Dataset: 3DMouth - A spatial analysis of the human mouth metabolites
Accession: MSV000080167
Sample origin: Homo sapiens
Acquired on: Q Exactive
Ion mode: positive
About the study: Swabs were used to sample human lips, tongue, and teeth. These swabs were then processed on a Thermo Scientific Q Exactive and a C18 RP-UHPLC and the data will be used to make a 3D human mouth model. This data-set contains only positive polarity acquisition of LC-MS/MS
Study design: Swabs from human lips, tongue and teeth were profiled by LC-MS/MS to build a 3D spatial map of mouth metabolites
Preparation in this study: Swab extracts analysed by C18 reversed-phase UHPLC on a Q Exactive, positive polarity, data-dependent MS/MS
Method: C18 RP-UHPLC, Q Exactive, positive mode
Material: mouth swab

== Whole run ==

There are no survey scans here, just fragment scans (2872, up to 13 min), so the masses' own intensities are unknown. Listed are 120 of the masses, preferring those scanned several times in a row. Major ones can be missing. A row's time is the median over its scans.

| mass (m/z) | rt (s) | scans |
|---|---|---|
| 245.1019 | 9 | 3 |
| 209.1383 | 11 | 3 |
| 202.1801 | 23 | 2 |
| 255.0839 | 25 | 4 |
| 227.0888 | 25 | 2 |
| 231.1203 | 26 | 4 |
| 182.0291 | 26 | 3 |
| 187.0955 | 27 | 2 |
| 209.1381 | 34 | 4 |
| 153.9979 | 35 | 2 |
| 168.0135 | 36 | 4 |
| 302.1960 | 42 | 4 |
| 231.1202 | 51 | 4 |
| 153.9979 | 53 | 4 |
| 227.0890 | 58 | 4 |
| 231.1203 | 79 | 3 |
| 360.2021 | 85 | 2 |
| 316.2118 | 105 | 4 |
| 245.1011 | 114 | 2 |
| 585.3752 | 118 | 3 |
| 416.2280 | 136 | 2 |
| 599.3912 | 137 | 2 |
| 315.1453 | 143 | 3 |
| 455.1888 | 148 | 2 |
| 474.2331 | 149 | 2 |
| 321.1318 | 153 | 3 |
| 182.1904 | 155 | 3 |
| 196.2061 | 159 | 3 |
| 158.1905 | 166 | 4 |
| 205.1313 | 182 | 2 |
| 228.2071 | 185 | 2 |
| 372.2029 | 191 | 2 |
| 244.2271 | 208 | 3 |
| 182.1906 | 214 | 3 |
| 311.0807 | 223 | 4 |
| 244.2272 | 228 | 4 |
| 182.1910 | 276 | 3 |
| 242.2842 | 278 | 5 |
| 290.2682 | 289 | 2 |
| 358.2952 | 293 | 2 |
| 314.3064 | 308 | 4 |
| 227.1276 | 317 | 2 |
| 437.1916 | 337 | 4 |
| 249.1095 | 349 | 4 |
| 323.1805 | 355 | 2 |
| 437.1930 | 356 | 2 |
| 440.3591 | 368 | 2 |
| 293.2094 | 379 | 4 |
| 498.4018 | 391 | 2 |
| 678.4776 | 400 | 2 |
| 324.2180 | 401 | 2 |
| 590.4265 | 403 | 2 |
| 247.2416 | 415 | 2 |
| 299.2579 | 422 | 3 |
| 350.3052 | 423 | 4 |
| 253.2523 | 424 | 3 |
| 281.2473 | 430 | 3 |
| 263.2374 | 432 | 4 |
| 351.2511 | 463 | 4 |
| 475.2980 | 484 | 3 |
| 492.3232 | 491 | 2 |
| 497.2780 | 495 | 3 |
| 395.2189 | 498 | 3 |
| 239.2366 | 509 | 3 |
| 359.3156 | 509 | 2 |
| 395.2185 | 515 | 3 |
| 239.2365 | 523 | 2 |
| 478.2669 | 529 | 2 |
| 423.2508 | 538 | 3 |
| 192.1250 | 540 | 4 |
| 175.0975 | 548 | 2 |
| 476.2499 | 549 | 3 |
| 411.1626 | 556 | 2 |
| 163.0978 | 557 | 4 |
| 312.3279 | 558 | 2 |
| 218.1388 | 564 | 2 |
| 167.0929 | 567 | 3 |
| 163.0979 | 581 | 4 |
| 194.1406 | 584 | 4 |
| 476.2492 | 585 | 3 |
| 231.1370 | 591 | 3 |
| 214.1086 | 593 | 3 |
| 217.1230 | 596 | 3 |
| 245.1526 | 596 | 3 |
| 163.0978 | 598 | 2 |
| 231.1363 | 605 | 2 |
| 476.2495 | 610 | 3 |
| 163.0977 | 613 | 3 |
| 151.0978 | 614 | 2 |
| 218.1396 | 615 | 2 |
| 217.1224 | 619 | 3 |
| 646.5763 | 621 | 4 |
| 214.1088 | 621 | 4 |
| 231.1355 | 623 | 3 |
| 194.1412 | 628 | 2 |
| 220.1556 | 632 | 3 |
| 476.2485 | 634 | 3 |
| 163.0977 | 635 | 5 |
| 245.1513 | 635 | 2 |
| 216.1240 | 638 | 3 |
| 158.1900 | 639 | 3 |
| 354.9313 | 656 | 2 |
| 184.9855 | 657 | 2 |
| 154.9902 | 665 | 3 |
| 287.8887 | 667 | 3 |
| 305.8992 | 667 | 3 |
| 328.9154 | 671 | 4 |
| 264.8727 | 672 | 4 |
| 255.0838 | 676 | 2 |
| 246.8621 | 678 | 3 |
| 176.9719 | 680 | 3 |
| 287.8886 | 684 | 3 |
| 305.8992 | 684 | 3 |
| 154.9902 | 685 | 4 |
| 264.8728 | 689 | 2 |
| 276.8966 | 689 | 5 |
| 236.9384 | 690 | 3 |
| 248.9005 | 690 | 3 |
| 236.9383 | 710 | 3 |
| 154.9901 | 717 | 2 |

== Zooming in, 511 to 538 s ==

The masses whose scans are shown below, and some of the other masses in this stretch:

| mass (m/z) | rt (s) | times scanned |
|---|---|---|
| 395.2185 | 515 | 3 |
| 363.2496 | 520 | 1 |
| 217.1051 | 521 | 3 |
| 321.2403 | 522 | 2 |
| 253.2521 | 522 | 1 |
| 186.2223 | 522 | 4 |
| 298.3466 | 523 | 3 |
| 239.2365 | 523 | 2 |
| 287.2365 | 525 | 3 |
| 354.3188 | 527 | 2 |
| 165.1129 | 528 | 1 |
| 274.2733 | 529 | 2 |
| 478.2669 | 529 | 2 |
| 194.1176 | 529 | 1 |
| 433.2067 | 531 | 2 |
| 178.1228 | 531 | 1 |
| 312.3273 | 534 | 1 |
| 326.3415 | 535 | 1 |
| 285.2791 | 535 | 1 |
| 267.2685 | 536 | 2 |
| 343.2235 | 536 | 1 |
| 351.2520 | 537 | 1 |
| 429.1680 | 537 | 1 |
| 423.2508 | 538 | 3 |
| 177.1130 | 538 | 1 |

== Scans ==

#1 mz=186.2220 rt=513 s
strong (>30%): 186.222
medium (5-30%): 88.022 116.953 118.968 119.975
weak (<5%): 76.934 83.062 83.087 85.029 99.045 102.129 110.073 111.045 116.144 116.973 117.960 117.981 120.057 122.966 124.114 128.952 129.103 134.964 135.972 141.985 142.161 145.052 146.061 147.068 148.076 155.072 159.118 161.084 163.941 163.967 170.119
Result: Ion formula probably C12H28N+. A better scan would help confirm this.

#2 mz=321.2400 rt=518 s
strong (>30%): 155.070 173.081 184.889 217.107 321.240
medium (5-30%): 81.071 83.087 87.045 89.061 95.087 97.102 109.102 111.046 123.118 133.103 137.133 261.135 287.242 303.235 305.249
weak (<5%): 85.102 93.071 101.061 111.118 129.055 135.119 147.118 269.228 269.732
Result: Ion formula probably C18H34NaO3+. A better scan would help confirm this.

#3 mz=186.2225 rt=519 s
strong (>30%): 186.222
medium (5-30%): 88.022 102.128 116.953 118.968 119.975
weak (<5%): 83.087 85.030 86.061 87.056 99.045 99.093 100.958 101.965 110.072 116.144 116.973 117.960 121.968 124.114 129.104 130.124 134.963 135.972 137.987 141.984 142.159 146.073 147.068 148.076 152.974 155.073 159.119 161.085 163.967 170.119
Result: Ion formula probably C12H28N+. A better scan would help confirm this.

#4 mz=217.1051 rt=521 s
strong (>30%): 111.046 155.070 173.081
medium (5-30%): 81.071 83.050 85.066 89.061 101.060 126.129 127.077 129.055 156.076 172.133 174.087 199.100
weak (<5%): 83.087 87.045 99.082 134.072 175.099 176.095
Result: Tentatively Lactone G (AA-DEG), O=C1CCCCC(=O)OCCOCCO1 (C10H16O5, [M+H]+).
Annotated peaks: 173.081: C8H13O4+ | 155.070: C8H11O3+ | 129.055: C6H9O3+ | 127.077: C7H11O2+ | 111.046: C6H7O2+ | 101.060: C5H9O2+ | 99.082: C6H11O+ | 89.061: C4H9O2+ | 87.045: C4H7O2+ | 85.066: C5H9O+ | 83.087: C6H11+ | 83.050: C5H7O+ | 81.071: C6H9+
Possible structures for C10H16O5 [M+H]+ (probability): Lactone G (AA-DEG), O=C1CCCCC(=O)OCCOCCO1: 0.62 | not listed: 0.38

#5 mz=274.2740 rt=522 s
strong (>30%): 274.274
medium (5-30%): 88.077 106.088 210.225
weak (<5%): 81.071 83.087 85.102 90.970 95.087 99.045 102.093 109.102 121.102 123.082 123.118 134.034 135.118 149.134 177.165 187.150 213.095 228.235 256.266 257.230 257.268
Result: Ion formula probably C16H36NO2+. A better scan would help confirm this.
Annotated peaks: 274.274: C16H36NO2+ precursor | 256.266: C16H34NO+ | 228.235: C14H30NO+ | 149.134: C11H17+ | 135.118: C10H15+ | 123.118: C9H15+ | 121.102: C9H13+ | 109.102: C8H13+ | 106.088: C4H12NO2+ | 102.093: C5H12NO+ | 95.087: C7H11+ | 88.077: C4H10NO+ | 85.102: C6H13+ | 83.087: C6H11+ | 81.071: C6H9+
Possible structures (probability): Palmitic acid, CCCCCCCCCCCCCCCC(=O)O as [M+NH4]+: 0.19 | Lauryldiethanolamine, CCCCCCCCCCCCN(CCO)CCO as [M+H]+: 0.03 | not listed: 0.78

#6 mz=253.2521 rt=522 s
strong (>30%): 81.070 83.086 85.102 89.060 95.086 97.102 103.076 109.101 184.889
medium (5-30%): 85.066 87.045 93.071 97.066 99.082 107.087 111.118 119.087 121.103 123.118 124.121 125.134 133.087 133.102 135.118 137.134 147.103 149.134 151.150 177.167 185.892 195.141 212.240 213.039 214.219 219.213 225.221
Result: Composition C17H33O+; not identified further. A better scan would help confirm this.
Annotated peaks: 225.221: C15H29O+ | 219.213: C16H27+ | 151.150: C11H19+ | 137.134: C10H17+ | 135.118: C10H15+ | 125.134: C9H17+ | 123.118: C9H15+ | 121.103: C9H13+ | 111.118: C8H15+ | 109.101: C8H13+ | 107.087: C8H11+ | 99.082: C6H11O+ | 97.102: C7H13+ | 97.066: C6H9O+ | 95.086: C7H11+ | 93.071: C7H9+ | 85.102: C6H13+ | 85.066: C5H9O+ | 83.086: C6H11+ | 81.070: C6H9+
Possible structures (probability): Methyl hexadecanoate, CCCCCCCCCCCCCCCC(=O)OC as [M+H-H2O]+: 0.05 | FA 17:0, CCCCCCCCCCCCCCCCC(=O)O as [M+H-H2O]+: 0.05 | heptadec-10-en-2-one, CCCCCCC=CCCCCCCCC(C)=O as [M+H]+: 0.04 | 4-hydroxyheptadecan-6-one, CCCCCCCCCCCC(=O)CC(O)CCC as [M+H-H2O]+: 0.03 | not listed: 0.83

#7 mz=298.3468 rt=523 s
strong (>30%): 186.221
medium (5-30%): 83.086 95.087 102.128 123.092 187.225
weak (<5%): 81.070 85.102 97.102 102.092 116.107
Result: Ranked ion formulas (unconfirmed): C20H44N+ 0.60. Assuming C20H44N+: assigned product ions: 186.221 C12H28N+, 102.128 C6H16N+, 97.102 C7H13+, 83.086 C6H11+. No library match.

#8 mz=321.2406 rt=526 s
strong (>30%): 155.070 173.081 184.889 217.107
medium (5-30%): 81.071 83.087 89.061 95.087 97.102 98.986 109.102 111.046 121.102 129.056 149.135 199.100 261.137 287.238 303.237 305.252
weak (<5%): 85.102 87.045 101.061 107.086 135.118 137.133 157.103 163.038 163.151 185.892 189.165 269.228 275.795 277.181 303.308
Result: Low-mass fragments fit 121.102 C9H13+, 111.046 C6H7O2+, 109.102 C8H13+, 97.102 C7H13+, 95.087 C7H11+, 89.061 C4H9O2+, 83.087 C6H11+, 81.071 C6H9+. Formula: undetermined. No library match.

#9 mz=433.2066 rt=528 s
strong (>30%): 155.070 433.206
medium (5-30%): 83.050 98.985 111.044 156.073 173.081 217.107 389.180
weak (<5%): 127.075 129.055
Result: Tentatively 1,4,7,14,17,20-hexaoxacyclohexacosane-8,13,21,26-tetrone, O=C1CCCCC(=O)OCCOCCOC(=O)CCCCC(=O)OCCOCCO1 (C20H32O10, [M+H]+). Class: Carboxylic acids and derivatives.
Annotated peaks: 433.206: C20H33O10+ precursor | 389.180: C18H29O9+ | 217.107: C10H17O5+ | 173.081: C8H13O4+ | 155.070: C8H11O3+ | 129.055: C6H9O3+ | 127.075: C7H11O2+ | 111.044: C6H7O2+ | 83.050: C5H7O+
Possible structures for C20H32O10 [M+H]+ (probability): 1,4,7,14,17,20-hexaoxacyclohexacosane-8,13,21,26-tetrone, O=C1CCCCC(=O)OCCOCCOC(=O)CCCCC(=O)OCCOCCO1: 0.67 | not listed: 0.33

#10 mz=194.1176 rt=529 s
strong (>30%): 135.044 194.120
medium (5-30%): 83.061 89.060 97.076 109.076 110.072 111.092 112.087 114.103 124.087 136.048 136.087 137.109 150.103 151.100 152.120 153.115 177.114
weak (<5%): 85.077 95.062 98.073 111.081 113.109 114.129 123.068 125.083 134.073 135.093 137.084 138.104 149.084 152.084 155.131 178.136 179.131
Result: Neutral losses: C3H9N to 135.044. Low-mass fragments fit 137.109 C8H13N2+, 114.129 C7H16N+, 113.109 C6H13N2+, 89.060 C4H9O2+, 85.077 C4H9N2+. Formula: undetermined. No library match.

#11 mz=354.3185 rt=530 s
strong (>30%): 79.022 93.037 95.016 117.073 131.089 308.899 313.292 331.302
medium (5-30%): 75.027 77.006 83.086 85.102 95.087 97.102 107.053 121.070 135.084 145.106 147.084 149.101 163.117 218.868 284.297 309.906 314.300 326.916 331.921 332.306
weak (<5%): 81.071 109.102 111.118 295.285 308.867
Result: Low-mass fragments fit 97.102 C7H13+, 95.087 C7H11+, 85.102 C6H13+, 83.086 C6H11+. Formula: undetermined. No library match.

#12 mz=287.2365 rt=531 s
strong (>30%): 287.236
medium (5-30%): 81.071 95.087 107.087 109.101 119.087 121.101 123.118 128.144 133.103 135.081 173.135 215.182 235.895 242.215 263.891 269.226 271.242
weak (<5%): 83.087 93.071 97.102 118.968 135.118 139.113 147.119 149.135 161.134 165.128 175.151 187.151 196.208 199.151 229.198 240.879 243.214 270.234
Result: Composition C20H31O+; not identified further.
Annotated peaks: 287.236: C20H31O+ precursor | 269.226: C20H29+ | 229.198: C17H25+ | 199.151: C15H19+ | 165.128: C11H17O+ | 161.134: C12H17+ | 147.119: C11H15+ | 139.113: C9H15O+ | 135.118: C10H15+ | 135.081: C9H11O+ | 133.103: C10H13+ | 123.118: C9H15+ | 121.101: C9H13+ | 119.087: C9H11+ | 109.101: C8H13+ | 107.087: C8H11+ | 97.102: C7H13+ | 95.087: C7H11+ | 93.071: C7H9+ | 83.087: C6H11+ | 81.071: C6H9+

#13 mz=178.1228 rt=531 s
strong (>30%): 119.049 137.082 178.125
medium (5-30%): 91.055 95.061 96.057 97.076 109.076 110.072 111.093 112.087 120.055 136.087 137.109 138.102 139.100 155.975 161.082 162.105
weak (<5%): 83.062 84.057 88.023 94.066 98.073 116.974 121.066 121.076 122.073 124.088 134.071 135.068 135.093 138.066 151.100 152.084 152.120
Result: Ion formula probably C11H16NO+. A better scan would help confirm this.

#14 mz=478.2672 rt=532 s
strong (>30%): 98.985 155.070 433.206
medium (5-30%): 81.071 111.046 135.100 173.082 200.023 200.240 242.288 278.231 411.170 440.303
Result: Low-mass fragments fit 111.046 C6H7O2+, 81.071 C6H9+. Formula: undetermined. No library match.

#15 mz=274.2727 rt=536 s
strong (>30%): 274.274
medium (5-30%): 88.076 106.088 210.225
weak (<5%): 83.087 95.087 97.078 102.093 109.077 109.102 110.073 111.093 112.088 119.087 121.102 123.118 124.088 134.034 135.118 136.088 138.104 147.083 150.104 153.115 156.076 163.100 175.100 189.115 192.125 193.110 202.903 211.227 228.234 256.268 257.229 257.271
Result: Ion formula probably C16H36NO2+. A better scan would help confirm this.

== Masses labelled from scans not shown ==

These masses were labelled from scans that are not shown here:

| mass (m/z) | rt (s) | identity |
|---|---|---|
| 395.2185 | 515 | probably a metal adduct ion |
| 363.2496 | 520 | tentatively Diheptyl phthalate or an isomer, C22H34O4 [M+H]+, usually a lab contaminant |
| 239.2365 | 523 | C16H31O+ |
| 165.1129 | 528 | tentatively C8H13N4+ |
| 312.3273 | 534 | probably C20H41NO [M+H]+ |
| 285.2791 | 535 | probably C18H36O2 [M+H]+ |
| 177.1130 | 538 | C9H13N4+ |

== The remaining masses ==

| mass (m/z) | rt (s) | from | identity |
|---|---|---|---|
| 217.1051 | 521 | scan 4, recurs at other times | tentatively Lactone G (AA-DEG), C10H16O5 [M+H]+, usually a lab contaminant (perhaps background, or a peak's tail) |
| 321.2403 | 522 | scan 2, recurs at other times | tentatively C18H34NaO3+ (perhaps background, or a peak's tail) |
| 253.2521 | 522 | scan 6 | probably C17H33O+ |
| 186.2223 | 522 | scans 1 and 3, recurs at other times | tentatively C12H28N+ (perhaps background, or a peak's tail) |
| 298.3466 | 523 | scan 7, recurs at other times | unknown (perhaps background, or a peak's tail) |
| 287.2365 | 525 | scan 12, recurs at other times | C20H31O+ (perhaps background, or a peak's tail) |
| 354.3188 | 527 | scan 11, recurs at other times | unknown (perhaps background, or a peak's tail) |
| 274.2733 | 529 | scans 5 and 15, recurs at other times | tentatively C16H36NO2+ (perhaps background, or a peak's tail) |
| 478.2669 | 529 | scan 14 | unknown |
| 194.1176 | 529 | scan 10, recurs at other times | unknown (perhaps background, or a peak's tail) |
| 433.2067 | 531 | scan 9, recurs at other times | tentatively 1,4,7,14,17,20-hexaoxacyclohexacosane-8,13,21,26-tetrone, C20H32O10 [M+H]+, usually a lab contaminant (perhaps background, or a peak's tail) |
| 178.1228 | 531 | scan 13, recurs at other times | tentatively C11H16NO+ (perhaps background, or a peak's tail) |
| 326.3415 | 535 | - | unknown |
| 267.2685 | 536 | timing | probably [M+H-H2O]+ of the molecule that gives 285.2791 (C18H36O2) |
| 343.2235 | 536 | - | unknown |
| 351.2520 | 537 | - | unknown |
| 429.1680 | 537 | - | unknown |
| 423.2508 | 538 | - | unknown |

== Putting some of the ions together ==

- At 535 s, 2 masses probably come from one molecule, C18H36O2: 285.2791 [M+H]+ and 267.2685 [M+H-H2O]+.